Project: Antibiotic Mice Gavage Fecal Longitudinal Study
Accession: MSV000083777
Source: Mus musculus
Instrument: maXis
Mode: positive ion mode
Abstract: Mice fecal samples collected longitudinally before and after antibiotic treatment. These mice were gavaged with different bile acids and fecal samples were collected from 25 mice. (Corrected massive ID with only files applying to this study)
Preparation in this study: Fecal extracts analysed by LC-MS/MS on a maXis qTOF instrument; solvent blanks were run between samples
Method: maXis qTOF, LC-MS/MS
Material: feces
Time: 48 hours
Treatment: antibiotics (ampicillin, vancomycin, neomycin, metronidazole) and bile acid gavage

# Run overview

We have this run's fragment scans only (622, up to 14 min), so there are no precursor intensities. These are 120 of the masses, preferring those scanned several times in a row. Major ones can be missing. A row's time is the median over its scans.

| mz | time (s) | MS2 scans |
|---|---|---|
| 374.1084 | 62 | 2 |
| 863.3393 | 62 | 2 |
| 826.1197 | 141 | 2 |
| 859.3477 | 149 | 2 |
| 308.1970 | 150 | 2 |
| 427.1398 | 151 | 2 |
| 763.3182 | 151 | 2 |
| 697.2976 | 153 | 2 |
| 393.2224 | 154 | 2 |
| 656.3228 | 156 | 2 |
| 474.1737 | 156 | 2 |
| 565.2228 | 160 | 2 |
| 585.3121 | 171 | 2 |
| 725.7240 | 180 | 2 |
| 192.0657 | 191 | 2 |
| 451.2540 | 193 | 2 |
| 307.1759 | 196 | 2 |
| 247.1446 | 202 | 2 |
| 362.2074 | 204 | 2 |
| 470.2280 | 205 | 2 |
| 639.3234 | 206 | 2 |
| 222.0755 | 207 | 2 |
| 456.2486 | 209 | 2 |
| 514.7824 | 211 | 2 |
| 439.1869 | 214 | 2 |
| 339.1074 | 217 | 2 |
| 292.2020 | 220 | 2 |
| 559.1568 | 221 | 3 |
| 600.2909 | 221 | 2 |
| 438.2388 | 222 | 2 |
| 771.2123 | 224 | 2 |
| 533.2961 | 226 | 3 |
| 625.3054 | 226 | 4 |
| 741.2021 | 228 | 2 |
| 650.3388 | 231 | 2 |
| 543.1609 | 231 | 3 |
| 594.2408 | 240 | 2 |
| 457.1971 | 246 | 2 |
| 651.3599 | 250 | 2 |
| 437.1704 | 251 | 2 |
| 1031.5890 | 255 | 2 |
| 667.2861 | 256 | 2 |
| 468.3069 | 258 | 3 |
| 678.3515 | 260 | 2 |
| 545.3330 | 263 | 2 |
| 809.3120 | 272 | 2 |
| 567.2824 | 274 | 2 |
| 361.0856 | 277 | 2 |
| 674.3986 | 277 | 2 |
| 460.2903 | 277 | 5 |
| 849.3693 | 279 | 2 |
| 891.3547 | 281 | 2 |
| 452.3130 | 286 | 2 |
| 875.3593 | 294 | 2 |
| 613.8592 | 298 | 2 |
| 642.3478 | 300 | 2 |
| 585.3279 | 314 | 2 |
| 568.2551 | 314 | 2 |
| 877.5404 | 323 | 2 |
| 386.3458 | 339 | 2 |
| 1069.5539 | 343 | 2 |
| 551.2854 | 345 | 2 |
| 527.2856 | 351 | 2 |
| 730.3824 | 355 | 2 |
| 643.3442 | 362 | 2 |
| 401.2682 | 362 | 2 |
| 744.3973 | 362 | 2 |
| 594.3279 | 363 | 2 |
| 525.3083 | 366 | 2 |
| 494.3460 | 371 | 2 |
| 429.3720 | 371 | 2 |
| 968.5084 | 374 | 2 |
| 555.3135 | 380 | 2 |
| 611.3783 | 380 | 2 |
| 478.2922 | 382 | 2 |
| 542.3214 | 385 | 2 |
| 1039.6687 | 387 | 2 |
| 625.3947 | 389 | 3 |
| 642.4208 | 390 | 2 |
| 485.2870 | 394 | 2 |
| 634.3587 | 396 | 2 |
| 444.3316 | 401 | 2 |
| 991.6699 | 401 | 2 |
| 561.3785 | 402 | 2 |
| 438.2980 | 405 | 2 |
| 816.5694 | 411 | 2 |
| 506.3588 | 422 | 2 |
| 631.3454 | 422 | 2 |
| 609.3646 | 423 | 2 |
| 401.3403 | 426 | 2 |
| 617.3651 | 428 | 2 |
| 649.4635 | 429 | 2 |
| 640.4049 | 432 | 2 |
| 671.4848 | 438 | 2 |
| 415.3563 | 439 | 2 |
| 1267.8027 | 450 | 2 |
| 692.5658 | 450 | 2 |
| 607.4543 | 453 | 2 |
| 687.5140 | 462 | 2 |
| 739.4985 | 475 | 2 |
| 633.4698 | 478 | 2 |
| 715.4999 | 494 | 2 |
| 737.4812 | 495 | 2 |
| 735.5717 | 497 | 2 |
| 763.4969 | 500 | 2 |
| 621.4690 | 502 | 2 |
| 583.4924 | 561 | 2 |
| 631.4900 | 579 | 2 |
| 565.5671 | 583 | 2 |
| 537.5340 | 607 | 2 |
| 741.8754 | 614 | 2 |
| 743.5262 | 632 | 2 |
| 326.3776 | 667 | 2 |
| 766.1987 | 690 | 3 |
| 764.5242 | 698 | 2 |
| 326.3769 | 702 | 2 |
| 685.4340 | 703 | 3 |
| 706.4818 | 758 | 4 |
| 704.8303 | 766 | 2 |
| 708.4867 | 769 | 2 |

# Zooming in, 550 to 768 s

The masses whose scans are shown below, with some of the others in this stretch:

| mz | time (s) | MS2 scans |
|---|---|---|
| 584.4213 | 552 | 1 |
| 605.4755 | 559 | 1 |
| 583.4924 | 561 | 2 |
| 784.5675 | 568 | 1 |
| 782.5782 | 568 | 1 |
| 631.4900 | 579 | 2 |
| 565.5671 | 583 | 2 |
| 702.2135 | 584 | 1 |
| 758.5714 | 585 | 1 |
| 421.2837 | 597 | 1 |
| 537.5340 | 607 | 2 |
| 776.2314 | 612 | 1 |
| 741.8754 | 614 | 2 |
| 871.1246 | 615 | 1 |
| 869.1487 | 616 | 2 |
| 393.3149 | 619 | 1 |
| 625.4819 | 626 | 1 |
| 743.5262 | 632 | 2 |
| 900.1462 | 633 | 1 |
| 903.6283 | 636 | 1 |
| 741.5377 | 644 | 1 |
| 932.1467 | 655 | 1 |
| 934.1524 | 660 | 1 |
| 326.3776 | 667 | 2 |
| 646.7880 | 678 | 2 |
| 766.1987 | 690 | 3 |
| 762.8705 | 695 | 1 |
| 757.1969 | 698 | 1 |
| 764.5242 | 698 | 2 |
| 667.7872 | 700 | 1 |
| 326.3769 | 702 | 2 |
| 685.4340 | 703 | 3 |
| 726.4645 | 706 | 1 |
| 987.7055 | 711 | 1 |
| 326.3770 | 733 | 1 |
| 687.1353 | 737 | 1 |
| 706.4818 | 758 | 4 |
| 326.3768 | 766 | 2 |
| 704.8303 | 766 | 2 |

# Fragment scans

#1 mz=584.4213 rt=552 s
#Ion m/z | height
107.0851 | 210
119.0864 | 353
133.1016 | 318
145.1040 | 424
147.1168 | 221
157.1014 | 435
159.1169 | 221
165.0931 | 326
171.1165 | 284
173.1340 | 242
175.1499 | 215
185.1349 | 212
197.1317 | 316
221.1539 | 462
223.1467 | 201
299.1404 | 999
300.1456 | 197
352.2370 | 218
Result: Fragments with one fitting formula: 171.1165 C13H15+, 159.1169 C12H15+, 157.1014 C12H13+, 147.1168 C11H15+, 133.1016 C10H13+, 107.0851 C8H11+. No formula scored well. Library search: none.

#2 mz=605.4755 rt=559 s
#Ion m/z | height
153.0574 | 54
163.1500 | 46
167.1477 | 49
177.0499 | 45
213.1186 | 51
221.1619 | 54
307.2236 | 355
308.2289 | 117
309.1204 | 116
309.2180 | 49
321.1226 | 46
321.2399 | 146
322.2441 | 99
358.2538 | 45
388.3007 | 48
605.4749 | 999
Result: Ion formula probably C35H66NaO6+. This scan alone may not settle the call.

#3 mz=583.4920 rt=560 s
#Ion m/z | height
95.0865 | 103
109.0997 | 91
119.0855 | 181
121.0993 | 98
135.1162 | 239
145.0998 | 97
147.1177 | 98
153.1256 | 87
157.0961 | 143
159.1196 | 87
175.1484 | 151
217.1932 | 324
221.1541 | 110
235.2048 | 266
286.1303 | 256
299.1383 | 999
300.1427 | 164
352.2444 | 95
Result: Ion formula probably C35H67O6+. This ion alone may not settle the call. Much of the strong signal is not assigned to this ion.

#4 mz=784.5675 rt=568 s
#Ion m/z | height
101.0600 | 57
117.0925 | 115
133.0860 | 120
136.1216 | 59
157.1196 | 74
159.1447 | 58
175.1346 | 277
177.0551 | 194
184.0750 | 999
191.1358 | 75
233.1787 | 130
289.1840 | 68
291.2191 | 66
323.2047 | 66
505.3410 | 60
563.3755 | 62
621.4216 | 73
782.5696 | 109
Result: Fragments with one fitting formula: 133.0860 C6H13O3+, 101.0600 C5H9O2+. No formula scored well. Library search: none.

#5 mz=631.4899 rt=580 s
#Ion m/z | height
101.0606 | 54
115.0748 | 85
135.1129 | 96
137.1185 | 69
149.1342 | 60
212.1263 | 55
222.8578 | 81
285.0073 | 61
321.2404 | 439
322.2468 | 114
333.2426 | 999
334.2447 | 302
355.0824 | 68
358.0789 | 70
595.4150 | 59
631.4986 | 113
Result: Fragments with one fitting formula: 135.1129 C5H15N2O2+, 115.0748 C6H11O2+. No formula scored well. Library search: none.

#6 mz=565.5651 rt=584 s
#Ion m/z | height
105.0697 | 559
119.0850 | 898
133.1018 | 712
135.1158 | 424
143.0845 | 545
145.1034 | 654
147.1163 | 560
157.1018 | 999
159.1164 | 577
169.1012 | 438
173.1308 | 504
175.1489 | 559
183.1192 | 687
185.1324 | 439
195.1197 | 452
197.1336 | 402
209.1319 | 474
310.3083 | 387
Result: Ion formula probably C36H73N2O2+. This scan alone may not settle the call.

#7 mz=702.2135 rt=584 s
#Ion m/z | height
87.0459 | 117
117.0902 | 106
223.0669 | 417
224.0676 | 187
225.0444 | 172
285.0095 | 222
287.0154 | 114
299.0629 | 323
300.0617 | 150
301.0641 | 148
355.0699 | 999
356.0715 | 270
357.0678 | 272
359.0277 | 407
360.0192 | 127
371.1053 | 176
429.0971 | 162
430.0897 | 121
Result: Likely siloxane background ion. This scan alone may not settle the call.

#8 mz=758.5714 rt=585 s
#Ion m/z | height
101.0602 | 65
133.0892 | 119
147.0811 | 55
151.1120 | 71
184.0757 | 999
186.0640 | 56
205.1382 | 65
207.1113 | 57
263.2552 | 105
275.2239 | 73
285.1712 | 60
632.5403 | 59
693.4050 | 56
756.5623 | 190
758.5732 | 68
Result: Ion formula probably C42H81NO8P+. This scan alone may not settle the call.
Fragment ions:
101.0602: C5H9O2+
133.0892: C9H11N+•
147.0811: C10H11O+
151.1120: C10H15O+
184.0757: C12H10NO+
758.5732: C42H81NO8P+ (precursor)

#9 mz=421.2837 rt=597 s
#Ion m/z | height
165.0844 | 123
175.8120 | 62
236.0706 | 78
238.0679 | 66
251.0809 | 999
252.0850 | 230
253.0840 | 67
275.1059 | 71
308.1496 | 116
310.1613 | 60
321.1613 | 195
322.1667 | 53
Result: Ion C27H37N2O2+, likely [M+H]+ of C27H36N2O2; structure open. This scan alone may not settle the call.
Structure candidates for C27H36N2O2 [M+H]+, most likely first:
0.08 1-(2-ethylhexylamino)-4-(pentylamino)anthracene-9,10-dione, CCCCCNc1ccc(NCC(CC)CCCC)c2c1C(=O)c1ccccc1C2=O
0.06 CCCCCCCCNc1ccc(NCCCCC)c2c1C(=O)c1ccccc1C2=O (in silico)
0.86 other
Fragment ions:
236.0706: C15H10NO2+
251.0809: C15H11N2O2+

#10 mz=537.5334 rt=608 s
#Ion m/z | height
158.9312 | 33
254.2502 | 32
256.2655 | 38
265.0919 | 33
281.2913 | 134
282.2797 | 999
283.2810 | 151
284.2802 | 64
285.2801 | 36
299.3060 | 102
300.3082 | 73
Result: Ion C34H69N2O2+, likely [M+H]+ of C34H68N2O2; structure open. This scan alone may not settle the call.
Structure candidates for C34H68N2O2 [M+H]+, most likely first:
0.45 N-[2-(hexadecanoylamino)ethyl]hexadecanamide, CCCCCCCCCCCCCCCC(=O)NCCNC(=O)CCCCCCCCCCCCCCC
0.55 other
Fragment ions:
282.2797: C18H36NO+
299.3060: C18H39N2O+

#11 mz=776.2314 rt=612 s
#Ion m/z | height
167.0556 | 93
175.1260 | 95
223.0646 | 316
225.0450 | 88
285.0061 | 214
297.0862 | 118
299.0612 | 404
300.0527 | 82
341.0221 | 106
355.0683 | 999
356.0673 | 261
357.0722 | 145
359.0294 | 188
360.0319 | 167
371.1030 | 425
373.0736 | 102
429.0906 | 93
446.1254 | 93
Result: Likely siloxane background ion.

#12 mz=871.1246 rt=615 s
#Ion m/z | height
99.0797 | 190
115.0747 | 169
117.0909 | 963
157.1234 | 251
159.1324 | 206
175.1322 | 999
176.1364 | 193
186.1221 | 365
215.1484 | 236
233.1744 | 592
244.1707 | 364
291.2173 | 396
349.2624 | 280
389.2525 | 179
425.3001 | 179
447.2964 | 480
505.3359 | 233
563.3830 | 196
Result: Fragments with one fitting formula: 117.0909 C6H13O2+. No formula scored well. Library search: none.

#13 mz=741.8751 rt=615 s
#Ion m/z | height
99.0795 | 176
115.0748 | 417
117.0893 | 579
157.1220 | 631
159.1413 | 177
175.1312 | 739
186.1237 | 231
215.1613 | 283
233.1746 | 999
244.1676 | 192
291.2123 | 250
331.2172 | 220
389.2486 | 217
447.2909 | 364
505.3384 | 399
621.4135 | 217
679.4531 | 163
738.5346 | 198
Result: Fragments with one fitting formula: 157.1220 C9H17O2+. No formula scored well. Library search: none.

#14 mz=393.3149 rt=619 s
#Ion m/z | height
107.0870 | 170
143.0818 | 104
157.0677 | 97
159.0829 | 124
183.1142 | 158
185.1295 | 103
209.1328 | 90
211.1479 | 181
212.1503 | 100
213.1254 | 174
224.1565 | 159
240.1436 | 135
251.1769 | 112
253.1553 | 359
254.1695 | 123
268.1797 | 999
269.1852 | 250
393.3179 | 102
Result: Ion formula probably C28H41O+. This scan alone may not settle the call.

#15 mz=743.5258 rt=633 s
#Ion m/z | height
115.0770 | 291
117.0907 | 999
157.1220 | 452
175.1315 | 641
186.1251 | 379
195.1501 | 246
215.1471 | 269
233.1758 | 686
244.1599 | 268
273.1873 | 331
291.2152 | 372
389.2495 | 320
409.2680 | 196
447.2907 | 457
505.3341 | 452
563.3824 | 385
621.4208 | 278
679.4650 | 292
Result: Fragments with one fitting formula: 157.1220 C9H17O2+, 117.0907 C6H13O2+. No formula scored well. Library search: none.

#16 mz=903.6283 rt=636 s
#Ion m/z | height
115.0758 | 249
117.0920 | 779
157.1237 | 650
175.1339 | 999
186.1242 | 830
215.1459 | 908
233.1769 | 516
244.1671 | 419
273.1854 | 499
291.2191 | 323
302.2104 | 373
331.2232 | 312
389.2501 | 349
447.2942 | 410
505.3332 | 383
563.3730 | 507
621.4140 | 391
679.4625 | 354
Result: No formula scored well. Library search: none.

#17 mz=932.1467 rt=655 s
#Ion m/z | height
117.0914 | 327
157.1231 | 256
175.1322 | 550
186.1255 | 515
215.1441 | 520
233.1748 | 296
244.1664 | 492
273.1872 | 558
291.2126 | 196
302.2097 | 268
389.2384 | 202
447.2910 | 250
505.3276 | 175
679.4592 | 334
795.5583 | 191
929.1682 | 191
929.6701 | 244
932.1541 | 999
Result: Fragments with one fitting formula: 117.0914 C6H13O2+. No formula scored well. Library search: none.

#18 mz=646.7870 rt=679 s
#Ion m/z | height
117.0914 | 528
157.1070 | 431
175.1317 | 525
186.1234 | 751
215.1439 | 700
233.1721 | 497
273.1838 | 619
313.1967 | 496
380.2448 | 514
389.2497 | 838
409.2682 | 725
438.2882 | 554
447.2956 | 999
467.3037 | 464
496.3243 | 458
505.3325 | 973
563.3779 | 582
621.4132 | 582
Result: Fragments with one fitting formula: 117.0914 C6H13O2+. No formula scored well. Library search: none.

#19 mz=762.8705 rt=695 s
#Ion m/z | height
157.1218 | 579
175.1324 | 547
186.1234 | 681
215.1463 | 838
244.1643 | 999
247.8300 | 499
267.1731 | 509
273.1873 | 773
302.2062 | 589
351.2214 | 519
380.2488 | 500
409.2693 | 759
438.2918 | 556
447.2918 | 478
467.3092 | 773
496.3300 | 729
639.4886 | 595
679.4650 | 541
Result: Fragments with one fitting formula: 157.1218 C9H17O2+. No formula scored well. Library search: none.

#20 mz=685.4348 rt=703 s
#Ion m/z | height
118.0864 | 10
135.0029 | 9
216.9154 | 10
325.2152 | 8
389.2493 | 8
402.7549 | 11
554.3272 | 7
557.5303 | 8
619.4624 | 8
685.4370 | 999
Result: Ion formula probably C42H63NaO4P+. This ion alone may not settle the call.

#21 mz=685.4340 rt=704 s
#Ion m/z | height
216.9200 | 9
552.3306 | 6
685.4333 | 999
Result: Ion formula probably C42H63NaO4P+. This ion alone may not settle the call.

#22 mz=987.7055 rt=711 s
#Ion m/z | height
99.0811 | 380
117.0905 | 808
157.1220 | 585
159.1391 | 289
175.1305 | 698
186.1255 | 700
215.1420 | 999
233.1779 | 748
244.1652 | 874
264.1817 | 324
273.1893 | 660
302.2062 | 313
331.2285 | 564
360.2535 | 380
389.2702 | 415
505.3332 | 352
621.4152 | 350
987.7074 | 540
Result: Fragments with one fitting formula: 157.1220 C9H17O2+, 117.0905 C6H13O2+. No formula scored well. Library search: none.

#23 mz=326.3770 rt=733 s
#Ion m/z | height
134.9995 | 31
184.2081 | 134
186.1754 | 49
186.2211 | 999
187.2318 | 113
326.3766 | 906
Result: [M]+ of C22H48N; a weak lead is Didecyl-dimethylammonium, CCCCCCCCCC[N+](C)(C)CCCCCCCCCC or something close to it.
Structure candidates for C22H48N [M]+, most likely first:
0.49 Didecyl-dimethylammonium, CCCCCCCCCC[N+](C)(C)CCCCCCCCCC
0.51 other
Fragment ions:
186.2211: C12H28N+
326.3766: C22H48N+ (precursor)

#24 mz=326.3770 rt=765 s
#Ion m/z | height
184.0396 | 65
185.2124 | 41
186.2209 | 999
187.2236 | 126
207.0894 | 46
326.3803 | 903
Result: Ranked ion formulas (unconfirmed): C22H48N+, score 0.49. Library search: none.

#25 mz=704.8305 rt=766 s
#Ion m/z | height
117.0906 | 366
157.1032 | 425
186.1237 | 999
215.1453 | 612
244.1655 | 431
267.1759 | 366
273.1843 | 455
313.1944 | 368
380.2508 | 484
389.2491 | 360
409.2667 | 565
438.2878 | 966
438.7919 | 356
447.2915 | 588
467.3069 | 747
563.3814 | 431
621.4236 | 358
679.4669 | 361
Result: Fragments with one fitting formula: 117.0906 C6H13O2+. No formula scored well. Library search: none.

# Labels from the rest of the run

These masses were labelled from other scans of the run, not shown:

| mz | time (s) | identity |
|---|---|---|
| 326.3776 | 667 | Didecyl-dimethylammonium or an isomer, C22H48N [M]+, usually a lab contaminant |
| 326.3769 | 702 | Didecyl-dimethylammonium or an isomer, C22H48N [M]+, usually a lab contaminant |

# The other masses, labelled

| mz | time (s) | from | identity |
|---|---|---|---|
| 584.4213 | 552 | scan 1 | unlabelled |
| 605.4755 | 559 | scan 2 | tentatively C35H66NaO6+ |
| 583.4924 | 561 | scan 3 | tentatively C35H67O6+ (the spectrum may be mixed) |
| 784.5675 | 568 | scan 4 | unlabelled |
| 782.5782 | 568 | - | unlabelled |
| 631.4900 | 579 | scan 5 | unlabelled |
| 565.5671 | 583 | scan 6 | tentatively C36H73N2O2+ |
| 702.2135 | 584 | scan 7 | probably a siloxane background ion |
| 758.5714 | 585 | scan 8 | tentatively C42H81NO8P+ |
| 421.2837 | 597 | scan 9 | probably C27H36N2O2 [M+H]+ |
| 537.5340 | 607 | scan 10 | probably C34H68N2O2 [M+H]+ |
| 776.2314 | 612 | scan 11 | probably a siloxane background ion |
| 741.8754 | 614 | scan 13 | unlabelled |
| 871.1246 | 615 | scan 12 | unlabelled |
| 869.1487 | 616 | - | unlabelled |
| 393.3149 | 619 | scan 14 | tentatively C28H41O+ |
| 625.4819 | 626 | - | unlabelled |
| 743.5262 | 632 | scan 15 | unlabelled |
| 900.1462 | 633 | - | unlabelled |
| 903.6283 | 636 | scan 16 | unlabelled |
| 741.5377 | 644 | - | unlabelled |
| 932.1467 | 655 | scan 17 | unlabelled |
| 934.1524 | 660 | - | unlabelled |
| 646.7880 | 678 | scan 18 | unlabelled |
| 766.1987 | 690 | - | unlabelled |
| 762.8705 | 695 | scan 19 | unlabelled |
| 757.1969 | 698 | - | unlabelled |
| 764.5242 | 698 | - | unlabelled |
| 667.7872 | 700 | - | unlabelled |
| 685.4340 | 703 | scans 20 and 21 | tentatively C42H63NaO4P+ |
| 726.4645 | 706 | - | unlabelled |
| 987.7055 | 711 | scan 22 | unlabelled |
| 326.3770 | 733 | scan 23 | tentatively Didecyl-dimethylammonium or an isomer, C22H48N [M]+, usually a lab contaminant |
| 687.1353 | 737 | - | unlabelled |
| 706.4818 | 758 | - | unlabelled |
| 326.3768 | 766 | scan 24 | unlabelled |
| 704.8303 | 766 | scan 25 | unlabelled |